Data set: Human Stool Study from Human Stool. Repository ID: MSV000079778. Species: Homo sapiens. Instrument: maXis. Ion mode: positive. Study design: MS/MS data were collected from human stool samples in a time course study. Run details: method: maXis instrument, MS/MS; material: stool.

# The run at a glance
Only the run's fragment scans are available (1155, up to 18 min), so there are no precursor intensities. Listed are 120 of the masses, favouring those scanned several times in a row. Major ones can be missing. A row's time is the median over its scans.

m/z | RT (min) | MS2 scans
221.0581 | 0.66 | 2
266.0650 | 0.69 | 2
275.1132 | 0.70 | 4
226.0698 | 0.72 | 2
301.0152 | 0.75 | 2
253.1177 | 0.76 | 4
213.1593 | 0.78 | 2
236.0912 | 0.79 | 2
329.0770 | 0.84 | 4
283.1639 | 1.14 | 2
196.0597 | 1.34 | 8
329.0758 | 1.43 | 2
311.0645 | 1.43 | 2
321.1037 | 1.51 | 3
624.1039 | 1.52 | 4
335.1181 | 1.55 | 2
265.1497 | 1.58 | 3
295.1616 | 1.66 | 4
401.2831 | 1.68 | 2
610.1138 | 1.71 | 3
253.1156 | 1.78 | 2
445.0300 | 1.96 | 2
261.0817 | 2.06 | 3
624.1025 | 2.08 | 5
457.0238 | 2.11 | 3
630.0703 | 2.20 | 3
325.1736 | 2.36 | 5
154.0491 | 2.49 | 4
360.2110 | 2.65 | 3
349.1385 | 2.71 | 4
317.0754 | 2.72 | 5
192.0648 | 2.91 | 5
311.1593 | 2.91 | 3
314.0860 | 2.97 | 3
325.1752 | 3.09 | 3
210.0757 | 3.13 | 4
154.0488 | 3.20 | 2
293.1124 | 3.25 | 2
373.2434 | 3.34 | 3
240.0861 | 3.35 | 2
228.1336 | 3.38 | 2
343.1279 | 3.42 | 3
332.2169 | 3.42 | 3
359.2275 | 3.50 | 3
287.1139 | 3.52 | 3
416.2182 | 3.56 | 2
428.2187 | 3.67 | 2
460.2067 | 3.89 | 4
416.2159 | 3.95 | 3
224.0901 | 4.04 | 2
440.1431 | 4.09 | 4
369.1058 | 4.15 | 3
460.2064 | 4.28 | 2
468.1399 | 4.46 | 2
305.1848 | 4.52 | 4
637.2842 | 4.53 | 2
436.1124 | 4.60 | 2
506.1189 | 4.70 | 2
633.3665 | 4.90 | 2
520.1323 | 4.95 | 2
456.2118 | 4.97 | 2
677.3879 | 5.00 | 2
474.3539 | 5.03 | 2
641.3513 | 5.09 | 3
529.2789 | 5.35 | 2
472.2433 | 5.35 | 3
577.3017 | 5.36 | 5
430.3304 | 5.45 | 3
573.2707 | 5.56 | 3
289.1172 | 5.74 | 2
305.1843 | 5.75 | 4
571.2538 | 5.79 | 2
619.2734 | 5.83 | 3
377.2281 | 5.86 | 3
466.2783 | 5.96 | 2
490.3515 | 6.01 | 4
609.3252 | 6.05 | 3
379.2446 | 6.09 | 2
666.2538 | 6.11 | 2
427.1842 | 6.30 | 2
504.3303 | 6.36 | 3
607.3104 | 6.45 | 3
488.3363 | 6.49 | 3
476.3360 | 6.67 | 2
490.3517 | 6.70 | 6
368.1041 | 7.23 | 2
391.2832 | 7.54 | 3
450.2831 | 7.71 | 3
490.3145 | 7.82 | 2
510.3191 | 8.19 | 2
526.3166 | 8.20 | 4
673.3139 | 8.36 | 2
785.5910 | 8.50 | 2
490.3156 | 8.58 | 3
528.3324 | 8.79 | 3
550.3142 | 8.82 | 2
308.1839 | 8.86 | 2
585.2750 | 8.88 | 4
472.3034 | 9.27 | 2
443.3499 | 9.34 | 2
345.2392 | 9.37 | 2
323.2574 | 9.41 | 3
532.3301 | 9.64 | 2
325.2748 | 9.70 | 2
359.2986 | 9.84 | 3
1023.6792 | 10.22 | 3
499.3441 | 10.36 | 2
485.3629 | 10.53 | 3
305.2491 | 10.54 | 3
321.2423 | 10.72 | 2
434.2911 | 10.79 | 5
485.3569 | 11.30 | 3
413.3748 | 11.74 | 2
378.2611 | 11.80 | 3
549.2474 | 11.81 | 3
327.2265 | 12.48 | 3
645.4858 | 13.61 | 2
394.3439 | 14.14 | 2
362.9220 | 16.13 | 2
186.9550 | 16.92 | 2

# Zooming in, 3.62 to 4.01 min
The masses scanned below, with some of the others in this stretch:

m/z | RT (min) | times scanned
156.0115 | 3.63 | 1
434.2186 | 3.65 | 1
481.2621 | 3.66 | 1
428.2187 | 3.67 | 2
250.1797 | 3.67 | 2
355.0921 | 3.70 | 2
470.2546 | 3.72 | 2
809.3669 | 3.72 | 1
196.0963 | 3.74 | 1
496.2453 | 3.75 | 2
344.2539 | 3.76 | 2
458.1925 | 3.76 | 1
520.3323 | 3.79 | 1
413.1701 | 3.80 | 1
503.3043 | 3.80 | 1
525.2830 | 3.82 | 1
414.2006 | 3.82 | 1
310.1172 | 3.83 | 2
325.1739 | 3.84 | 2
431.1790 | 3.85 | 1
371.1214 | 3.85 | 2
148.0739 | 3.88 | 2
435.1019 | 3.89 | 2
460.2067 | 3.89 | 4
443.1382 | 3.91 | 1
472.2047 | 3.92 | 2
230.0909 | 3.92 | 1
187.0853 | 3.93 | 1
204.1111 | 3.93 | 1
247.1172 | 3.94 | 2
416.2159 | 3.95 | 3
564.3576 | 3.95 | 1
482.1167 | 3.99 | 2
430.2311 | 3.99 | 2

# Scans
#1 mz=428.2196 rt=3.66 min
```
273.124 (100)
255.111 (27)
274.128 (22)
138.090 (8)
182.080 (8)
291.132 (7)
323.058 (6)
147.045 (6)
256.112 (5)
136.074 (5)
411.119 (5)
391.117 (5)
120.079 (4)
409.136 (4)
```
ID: Ion formula C23H30N3O5+; adduct and structure open. A better scan would help confirm this.
Peaks:
- 120.079 C8H10N+
- 136.074 C8H10NO+
- 138.090 C8H12NO+
- 182.080 C9H12NO3+
- 255.111 C15H15N2O2+ (loss of C8H15NO3)
- 291.132 C15H19N2O4+ (loss of C8H11NO)

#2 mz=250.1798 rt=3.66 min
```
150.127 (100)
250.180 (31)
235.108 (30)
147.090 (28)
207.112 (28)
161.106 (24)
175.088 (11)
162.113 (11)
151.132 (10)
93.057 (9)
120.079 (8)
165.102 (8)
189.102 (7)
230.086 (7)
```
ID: Ion formula C15H24NO2+; adduct and structure open. Much of the strong signal is not assigned to this ion.

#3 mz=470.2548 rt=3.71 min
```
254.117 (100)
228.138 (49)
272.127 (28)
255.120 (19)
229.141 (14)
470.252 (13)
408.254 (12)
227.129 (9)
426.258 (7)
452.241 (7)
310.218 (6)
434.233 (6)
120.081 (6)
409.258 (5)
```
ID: Fragments with one fitting formula: 120.081 C8H10N+. Ranked ion formulas (unconfirmed): C27H36NO6+ 0.45.

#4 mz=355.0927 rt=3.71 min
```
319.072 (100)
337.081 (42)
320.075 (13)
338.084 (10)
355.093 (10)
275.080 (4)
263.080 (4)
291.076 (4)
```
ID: C18H15N2O6+; most likely C18H14N2O6 as [M+H]+. No structure assigned.
Ranked candidates for C18H14N2O6 [M+H]+:
- pyrazolofluostatin B, CC1(O)c2[nH]nc3c(O)c4c(c(c23)C(O)C1O)C(=O)c1cccc(O)c1-4: 0.17
- not listed: 0.83
Peaks:
- 275.080 C17H11N2O2+ (loss of CH4O4)
- 319.072 C18H11N2O4+ (loss of 2 H2O)
- 337.081 C18H13N2O5+ (loss of H2O)
- 355.093 precursor

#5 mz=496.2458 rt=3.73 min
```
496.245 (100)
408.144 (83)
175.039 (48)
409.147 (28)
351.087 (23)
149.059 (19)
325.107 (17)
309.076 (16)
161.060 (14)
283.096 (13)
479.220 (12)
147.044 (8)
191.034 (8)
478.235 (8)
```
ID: C27H34N3O6+; most likely C27H33N3O6 as [M+H]+. No structure assigned. A better scan would help confirm this.
Ranked candidates for C27H33N3O6 [M+H]+:
- COc1ccc2cc1Oc1cc(cc(OC)c1O)C=CC(=O)NCCCCNCCCNC(=O)C=C2: 0.06
- COc1cc2ccc1Oc1cc(cc(OC)c1O)C=CC(=O)NCCCCNCCCNC(=O)C=C2 (in silico): 0.04
- COc1c2ccc(c1OC)Oc1cc(ccc1O)C=CC(=O)NCCCNCCCCNC(=O)C=C2: 0.03
- not listed: 0.87
Peaks:
- 147.044 C9H7O2+
- 149.059 C9H9O2+
- 161.060 C10H9O2+
- 175.039 C10H7O3+
- 191.034 C10H7O4+
- 283.096 C17H15O4+
- 309.076 C18H13O5+ (loss of C9H21N3O)
- 325.107 C19H17O5+ (loss of C8H17N3O)
- 351.087 C20H15O6+ (loss of C7H19N3)
- 408.144 C23H22NO6+ (loss of C4H12N2)
- 478.235 C27H32N3O5+ (loss of H2O)
- 496.245 precursor

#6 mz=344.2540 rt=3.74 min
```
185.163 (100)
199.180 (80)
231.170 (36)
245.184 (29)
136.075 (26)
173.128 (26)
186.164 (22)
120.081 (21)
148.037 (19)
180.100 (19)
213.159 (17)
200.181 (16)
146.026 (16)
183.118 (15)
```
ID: Best ion formula, uncertain: C17H34N3O4+. A better scan would help confirm this.
Ranked candidates for C17H33N3O4 [M+H]+:
- Val-Ile-Ile, CCC(C)C(NC(=O)C(NC(=O)C(N)C(C)C)C(C)CC)C(=O)O: 0.17
- Val-Leu-Ile, CCC(C)C(NC(=O)C(CC(C)C)NC(=O)C(N)C(C)C)C(=O)O: 0.13
- Val-Ile-Leu, CCC(C)C(NC(=O)C(N)C(C)C)C(=O)NC(CC(C)C)C(=O)O: 0.05
- not listed: 0.65
Peaks:
- 120.081 C8H10N+
- 136.075 C8H10NO+
- 173.128 C8H17N2O2+ (loss of C9H17NO2)
- 180.100 C10H14NO2+
- 185.163 C10H21N2O+ (loss of C7H13NO3)
- 199.180 C11H23N2O+ (loss of C6H11NO3)
- 213.159 C11H21N2O2+ (loss of C6H13NO2)
- 231.170 C11H23N2O3+ (loss of C6H11NO)
- 245.184 C12H25N2O3+ (loss of C5H9NO)

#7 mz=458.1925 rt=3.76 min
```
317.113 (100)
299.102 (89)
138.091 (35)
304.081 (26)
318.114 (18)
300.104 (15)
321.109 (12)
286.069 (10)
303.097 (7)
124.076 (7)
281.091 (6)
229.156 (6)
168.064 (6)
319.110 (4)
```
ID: Best ion formula, uncertain: C23H28N3O7+.
Peaks:
- 124.076 C7H10NO+
- 138.091 C8H12NO+
- 168.064 C8H10NO3+
- 229.156 C16H21O+
- 281.091 C16H13N2O3+ (loss of C7H15NO4)
- 286.069 C15H12NO5+ (loss of C8H16N2O2)
- 303.097 C15H15N2O5+ (loss of C8H13NO2)
- 304.081 C15H14NO6+ (loss of C8H14N2O)

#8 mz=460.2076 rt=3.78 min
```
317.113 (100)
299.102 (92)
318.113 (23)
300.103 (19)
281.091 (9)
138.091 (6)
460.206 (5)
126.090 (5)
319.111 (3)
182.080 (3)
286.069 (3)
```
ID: Best ion formula, uncertain: C23H30N3O7+. A better scan would help confirm this.
Peaks:
- 126.090 C7H12NO+
- 138.091 C8H12NO+
- 281.091 C16H13N2O3+ (loss of C7H17NO4)
- 299.102 C16H15N2O4+ (loss of C7H15NO3)
- 318.113 C20H16NO3+
- 460.206 precursor

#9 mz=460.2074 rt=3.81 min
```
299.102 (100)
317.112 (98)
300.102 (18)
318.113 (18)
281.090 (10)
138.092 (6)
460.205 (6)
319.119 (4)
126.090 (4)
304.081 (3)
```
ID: Best ion formula, uncertain: C23H30N3O7+.
Peaks:
- 126.090 C7H12NO+
- 138.092 C8H12NO+
- 281.090 C16H13N2O3+ (loss of C7H17NO4)
- 299.102 C16H15N2O4+ (loss of C7H15NO3)
- 317.112 C16H17N2O5+ (loss of C7H13NO2)
- 318.113 C20H16NO3+

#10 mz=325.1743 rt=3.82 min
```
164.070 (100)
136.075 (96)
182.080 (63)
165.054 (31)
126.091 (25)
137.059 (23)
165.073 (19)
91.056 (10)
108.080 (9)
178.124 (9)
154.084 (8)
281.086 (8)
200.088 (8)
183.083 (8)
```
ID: Best ion formula, uncertain: C16H25N2O5+. This spectrum alone may not be enough to confirm it.
Peaks:
- 108.080 C7H10N+
- 126.091 C7H12NO+ (loss of C9H13NO4)
- 136.075 C8H10NO+ (loss of C8H15NO4)
- 137.059 C8H9O2+ (loss of C8H16N2O3)
- 154.084 C8H12NO2+ (loss of C8H13NO3)
- 164.070 C9H10NO2+ (loss of C7H15NO3)
- 165.054 C9H9O3+ (loss of C7H16N2O2)
- 182.080 C9H12NO3+ (loss of C7H13NO2)

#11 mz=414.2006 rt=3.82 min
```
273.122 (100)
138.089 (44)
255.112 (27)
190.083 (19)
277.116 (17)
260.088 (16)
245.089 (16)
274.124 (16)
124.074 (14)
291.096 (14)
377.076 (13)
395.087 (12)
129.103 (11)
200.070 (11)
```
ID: Best ion formula, uncertain: C22H28N3O5+.
Peaks:
- 124.074 C7H10NO+
- 129.103 C6H13N2O+
- 138.089 C8H12NO+
- 200.070 C12H10NO2+
- 245.089 C13H13N2O3+ (loss of C9H15NO2)
- 255.112 C15H15N2O2+ (loss of C7H13NO3)
- 260.088 C14H14NO4+ (loss of C8H14N2O)
- 273.122 C15H17N2O3+ (loss of C7H11NO2)
- 277.116 C14H17N2O4+ (loss of C8H11NO)
- 291.096 C14H15N2O5+ (loss of C8H13N)

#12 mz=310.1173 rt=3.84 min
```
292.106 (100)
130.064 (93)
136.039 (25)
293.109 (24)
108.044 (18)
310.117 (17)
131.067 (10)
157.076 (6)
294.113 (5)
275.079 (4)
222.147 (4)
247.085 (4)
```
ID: C17H16N3O3+; most likely C17H15N3O3 as [M+H]+. No structure assigned.
Peaks:
- 108.044 C6H6NO+
- 130.064 C9H8N+ (loss of C8H8N2O3)
- 136.039 C7H6NO2+ (loss of C10H10N2O)
- 157.076 C10H9N2+ (loss of C7H7NO3)
- 275.079 C17H11N2O2+ (loss of H2O + NH3)
- 292.106 C17H14N3O2+ (loss of H2O)
- 310.117 precursor

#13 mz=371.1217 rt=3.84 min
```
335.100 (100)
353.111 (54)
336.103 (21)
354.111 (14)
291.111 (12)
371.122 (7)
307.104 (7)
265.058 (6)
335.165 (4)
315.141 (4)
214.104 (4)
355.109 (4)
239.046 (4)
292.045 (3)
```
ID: Ion formula C19H19N2O6+; adduct and structure open.
Peaks:
- 265.058 C15H9N2O3+ (loss of C4H10O3)
- 291.111 C18H15N2O2+ (loss of CH4O4)
- 307.104 C18H15N2O3+ (loss of CH2O2 + H2O)
- 335.100 C19H15N2O4+ (loss of 2 H2O)
- 353.111 C19H17N2O5+ (loss of H2O)
- 371.122 precursor

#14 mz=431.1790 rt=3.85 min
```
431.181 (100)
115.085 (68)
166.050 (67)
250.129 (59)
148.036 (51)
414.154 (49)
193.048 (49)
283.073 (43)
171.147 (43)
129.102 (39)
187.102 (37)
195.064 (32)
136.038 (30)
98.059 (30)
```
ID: Best ion formula, uncertain: C22H27N2O7+. This ion alone may not settle the call.
Peaks:
- 98.059 C5H8NO+
- 115.085 C5H11N2O+
- 129.102 C6H13N2O+
- 136.038 C7H6NO2+
- 166.050 C8H8NO3+
- 171.147 C9H19N2O+
- 193.048 C10H9O4+
- 195.064 C10H11O4+
- 250.129 C10H20NO6+ (loss of C12H7NO)
- 283.073 C20H11O2+
- 414.154 C22H24NO7+ (loss of NH3)
- 431.181 precursor

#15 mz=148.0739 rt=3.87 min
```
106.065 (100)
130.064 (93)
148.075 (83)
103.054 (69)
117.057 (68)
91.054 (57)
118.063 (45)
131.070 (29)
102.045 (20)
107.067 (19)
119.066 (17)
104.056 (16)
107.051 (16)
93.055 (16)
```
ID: [M+H]+ of C9H9NO, probably O=C1CCc2ccccc2N1.
Ranked candidates for C9H9NO [M+H]+:
- O=C1CCc2ccccc2N1: 0.71
- 1,4-dihydroquinolin-3-ol, OC1=CNc2ccccc2C1: 0.05
- not listed: 0.24
Peaks:
- 91.054 C7H7+ benzyl/tropylium
- 103.054 C8H7+ (loss of CH3NO)
- 106.065 C7H8N+ (loss of C2H2O)
- 130.064 C9H8N+ (loss of H2O)
- 148.075 precursor

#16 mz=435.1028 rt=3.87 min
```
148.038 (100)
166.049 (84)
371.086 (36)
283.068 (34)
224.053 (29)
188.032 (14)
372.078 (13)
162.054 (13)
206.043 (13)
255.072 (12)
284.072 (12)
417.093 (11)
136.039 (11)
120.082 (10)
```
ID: C19H19N2O10+; most likely C19H18N2O10 as [M+H]+. No structure assigned.
Peaks:
- 136.039 C7H6NO2+
- 148.038 C8H6NO2+
- 162.054 C9H8NO2+
- 166.049 C8H8NO3+
- 188.032 C10H6NO3+
- 206.043 C10H8NO4+
- 224.053 C10H10NO5+
- 283.068 C15H11N2O4+ (loss of C4H8O6)
- 371.086 C18H15N2O7+ (loss of CH2O2 + H2O)
- 417.093 C19H17N2O9+ (loss of H2O)

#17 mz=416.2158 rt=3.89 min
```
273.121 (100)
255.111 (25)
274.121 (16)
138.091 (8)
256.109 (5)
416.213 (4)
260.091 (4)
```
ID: Best ion formula, uncertain: C22H30N3O5+.
Peaks:
- 138.091 C8H12NO+
- 255.111 C15H15N2O2+ (loss of C7H15NO3)
- 273.121 C15H17N2O3+ (loss of C7H13NO2)
- 274.121 C19H16NO+
- 416.213 precursor

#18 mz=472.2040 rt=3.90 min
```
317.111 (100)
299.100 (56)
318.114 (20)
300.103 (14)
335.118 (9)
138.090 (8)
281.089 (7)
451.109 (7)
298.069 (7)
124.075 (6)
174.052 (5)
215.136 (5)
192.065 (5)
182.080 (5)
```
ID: Best ion formula, uncertain: C24H30N3O7+.
Peaks:
- 124.075 C7H10NO+
- 138.090 C8H12NO+
- 182.080 C9H12NO3+
- 192.065 C10H10NO3+
- 215.136 C10H19N2O3+
- 281.089 C16H13N2O3+ (loss of C8H17NO4)
- 298.069 C16H12NO5+ (loss of C8H18N2O2)
- 299.100 C16H15N2O4+ (loss of C8H15NO3)
- 317.111 C16H17N2O5+ (loss of C8H13NO2)

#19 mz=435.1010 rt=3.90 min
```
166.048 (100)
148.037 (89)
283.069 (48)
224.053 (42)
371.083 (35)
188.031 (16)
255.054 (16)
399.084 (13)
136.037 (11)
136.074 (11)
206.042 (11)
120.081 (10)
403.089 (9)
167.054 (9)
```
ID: C19H19N2O10+; most likely C19H18N2O10 as [M+H]+. No structure assigned.
Peaks:
- 120.081 C8H10N+
- 136.074 C8H10NO+
- 148.037 C8H6NO2+
- 166.048 C8H8NO3+
- 206.042 C10H8NO4+
- 224.053 C10H10NO5+
- 283.069 C15H11N2O4+ (loss of C4H8O6)
- 371.083 C18H15N2O7+ (loss of CH2O2 + H2O)

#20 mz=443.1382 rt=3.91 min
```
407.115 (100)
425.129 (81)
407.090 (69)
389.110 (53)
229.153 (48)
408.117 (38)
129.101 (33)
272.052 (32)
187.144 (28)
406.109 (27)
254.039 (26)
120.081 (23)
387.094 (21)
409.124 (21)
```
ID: Neutral losses: H2O to 425.129, 2 H2O to 407.115. Fragments with one fitting formula: 120.081 C8H10N+. Possible markers: 120.081 (phenylalanine immonium). Ranked ion formulas (unconfirmed): C17H23N4O10+ 0.42.

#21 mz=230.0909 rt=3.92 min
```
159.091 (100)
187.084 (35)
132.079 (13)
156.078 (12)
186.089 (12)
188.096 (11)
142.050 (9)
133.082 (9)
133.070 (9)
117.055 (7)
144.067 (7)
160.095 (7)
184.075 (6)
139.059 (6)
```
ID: Ion formula C12H12N3O2+; adduct and structure open. This ion alone may not settle the call.
Peaks:
- 132.079 C9H10N+ (loss of C3H2N2O2)
- 159.091 C10H11N2+ (loss of C2HNO2)
- 187.084 C11H11N2O+ (loss of HNCO)

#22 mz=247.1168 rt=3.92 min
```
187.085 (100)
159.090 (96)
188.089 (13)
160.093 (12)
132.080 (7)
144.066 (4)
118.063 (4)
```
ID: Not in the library, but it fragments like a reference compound (Nc1nc(O)c(Cc2c[nH]c3ccccc23)o1) offset by +17.0265 = +H3N. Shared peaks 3, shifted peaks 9. That gives C12H15N4O2+. Reads as ammonia added, most simply the ammonium adduct of the same compound. The scaffold is a hypothesis.
Peaks:
- 118.063 C8H8N+ (loss of C4H7N3O2)
- 132.080 C9H10N+ (loss of C3H5N3O2)
- 159.090 C10H11N2+ (loss of C2H4N2O2)
- 187.085 C11H11N2O+ (loss of CH4N2O)

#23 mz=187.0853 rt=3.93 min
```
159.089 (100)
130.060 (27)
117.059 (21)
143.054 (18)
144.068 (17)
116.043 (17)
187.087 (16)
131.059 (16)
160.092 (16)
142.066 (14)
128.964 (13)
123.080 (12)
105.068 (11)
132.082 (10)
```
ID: C11H11N2O+; most likely C11H10N2O as [M+H]+. No structure assigned.

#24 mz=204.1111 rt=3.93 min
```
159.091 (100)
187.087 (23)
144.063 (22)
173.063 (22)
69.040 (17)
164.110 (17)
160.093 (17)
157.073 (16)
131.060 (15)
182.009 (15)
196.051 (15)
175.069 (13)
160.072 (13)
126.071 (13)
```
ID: Elutes with scan 23, and the two masses fit one molecule, C11H10N2O, as [M+H]+ there and [M+NH4]+ here. Going by this scan only: Ranked ion formulas (unconfirmed): C11H14N3O+ 0.45.

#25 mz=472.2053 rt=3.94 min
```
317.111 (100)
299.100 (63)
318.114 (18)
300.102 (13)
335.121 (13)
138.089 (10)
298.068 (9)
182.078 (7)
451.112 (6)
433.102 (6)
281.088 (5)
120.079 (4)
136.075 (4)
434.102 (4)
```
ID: Best ion formula, uncertain: C24H30N3O7+.
Peaks:
- 120.079 C8H10N+
- 298.068 C16H12NO5+ (loss of C8H18N2O2)
- 299.100 C16H15N2O4+ (loss of C8H15NO3)
- 317.111 C16H17N2O5+ (loss of C8H13NO2)
- 335.121 C16H19N2O6+ (loss of C8H11NO)

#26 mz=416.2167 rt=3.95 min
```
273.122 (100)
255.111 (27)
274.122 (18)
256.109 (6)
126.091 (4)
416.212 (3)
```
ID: Best ion formula, uncertain: C22H30N3O5+.
Peaks:
- 126.091 C7H12NO+
- 255.111 C15H15N2O2+ (loss of C7H15NO3)
- 273.122 C15H17N2O3+ (loss of C7H13NO2)
- 416.212 precursor

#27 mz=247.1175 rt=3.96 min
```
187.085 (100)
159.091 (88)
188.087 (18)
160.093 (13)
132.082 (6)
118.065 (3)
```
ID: C12H15N4O2+; most likely C12H14N4O2 as [M+H]+. No structure assigned.
Peaks:
- 159.091 C10H11N2+ (loss of C2H4N2O2)
- 187.085 C11H11N2O+ (loss of CH4N2O)

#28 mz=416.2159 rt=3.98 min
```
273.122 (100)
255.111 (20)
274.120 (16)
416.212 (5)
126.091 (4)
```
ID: Best ion formula, uncertain: C22H30N3O5+.
Peaks:
- 126.091 C7H12NO+
- 255.111 C15H15N2O2+ (loss of C7H15NO3)
- 273.122 C15H17N2O3+ (loss of C7H13NO2)
- 274.120 C19H16NO+
- 416.212 precursor

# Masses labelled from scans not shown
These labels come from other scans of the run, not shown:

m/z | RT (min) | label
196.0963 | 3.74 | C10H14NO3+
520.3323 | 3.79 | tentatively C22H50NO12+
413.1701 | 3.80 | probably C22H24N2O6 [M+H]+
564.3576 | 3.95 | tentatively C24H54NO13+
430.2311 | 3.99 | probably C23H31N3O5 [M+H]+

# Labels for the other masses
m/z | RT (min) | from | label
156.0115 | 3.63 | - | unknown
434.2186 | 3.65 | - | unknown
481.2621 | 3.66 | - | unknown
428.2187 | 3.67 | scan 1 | probably C23H30N3O5+
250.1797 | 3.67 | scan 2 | probably C15H24NO2+ (the spectrum may be mixed)
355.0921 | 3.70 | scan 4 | probably C18H14N2O6 [M+H]+
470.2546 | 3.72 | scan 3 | unknown
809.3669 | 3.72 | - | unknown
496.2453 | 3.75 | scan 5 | probably C27H33N3O6 [M+H]+
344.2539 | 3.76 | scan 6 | tentatively C17H34N3O4+
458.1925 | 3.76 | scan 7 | tentatively C23H28N3O7+
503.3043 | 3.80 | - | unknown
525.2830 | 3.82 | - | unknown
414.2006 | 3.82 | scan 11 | tentatively C22H28N3O5+
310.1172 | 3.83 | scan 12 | probably C17H15N3O3 [M+H]+
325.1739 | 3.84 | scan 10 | tentatively C16H25N2O5+
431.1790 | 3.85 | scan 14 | tentatively C22H27N2O7+
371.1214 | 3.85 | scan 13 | C19H19N2O6+
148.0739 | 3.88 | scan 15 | likely O=C1CCc2ccccc2N1, C9H9NO [M+H]+
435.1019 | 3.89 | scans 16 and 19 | probably C19H18N2O10 [M+H]+
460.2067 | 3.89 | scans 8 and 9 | tentatively C23H30N3O7+
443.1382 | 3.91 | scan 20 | unknown
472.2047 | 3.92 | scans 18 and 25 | tentatively C24H30N3O7+
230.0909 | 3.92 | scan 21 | probably C12H12N3O2+
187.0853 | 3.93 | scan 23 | probably C11H10N2O [M+H]+
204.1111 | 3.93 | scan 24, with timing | probably [M+NH4]+ of the molecule that gives 187.0853 (C11H10N2O)
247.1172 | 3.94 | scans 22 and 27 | probably C12H14N4O2 [M+H]+
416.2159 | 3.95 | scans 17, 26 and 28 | tentatively C22H30N3O5+
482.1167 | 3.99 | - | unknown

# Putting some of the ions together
- At 3.93 min, 2 masses probably come from one molecule, C11H10N2O: 187.0853 [M+H]+ and 204.1111 [M+NH4]+.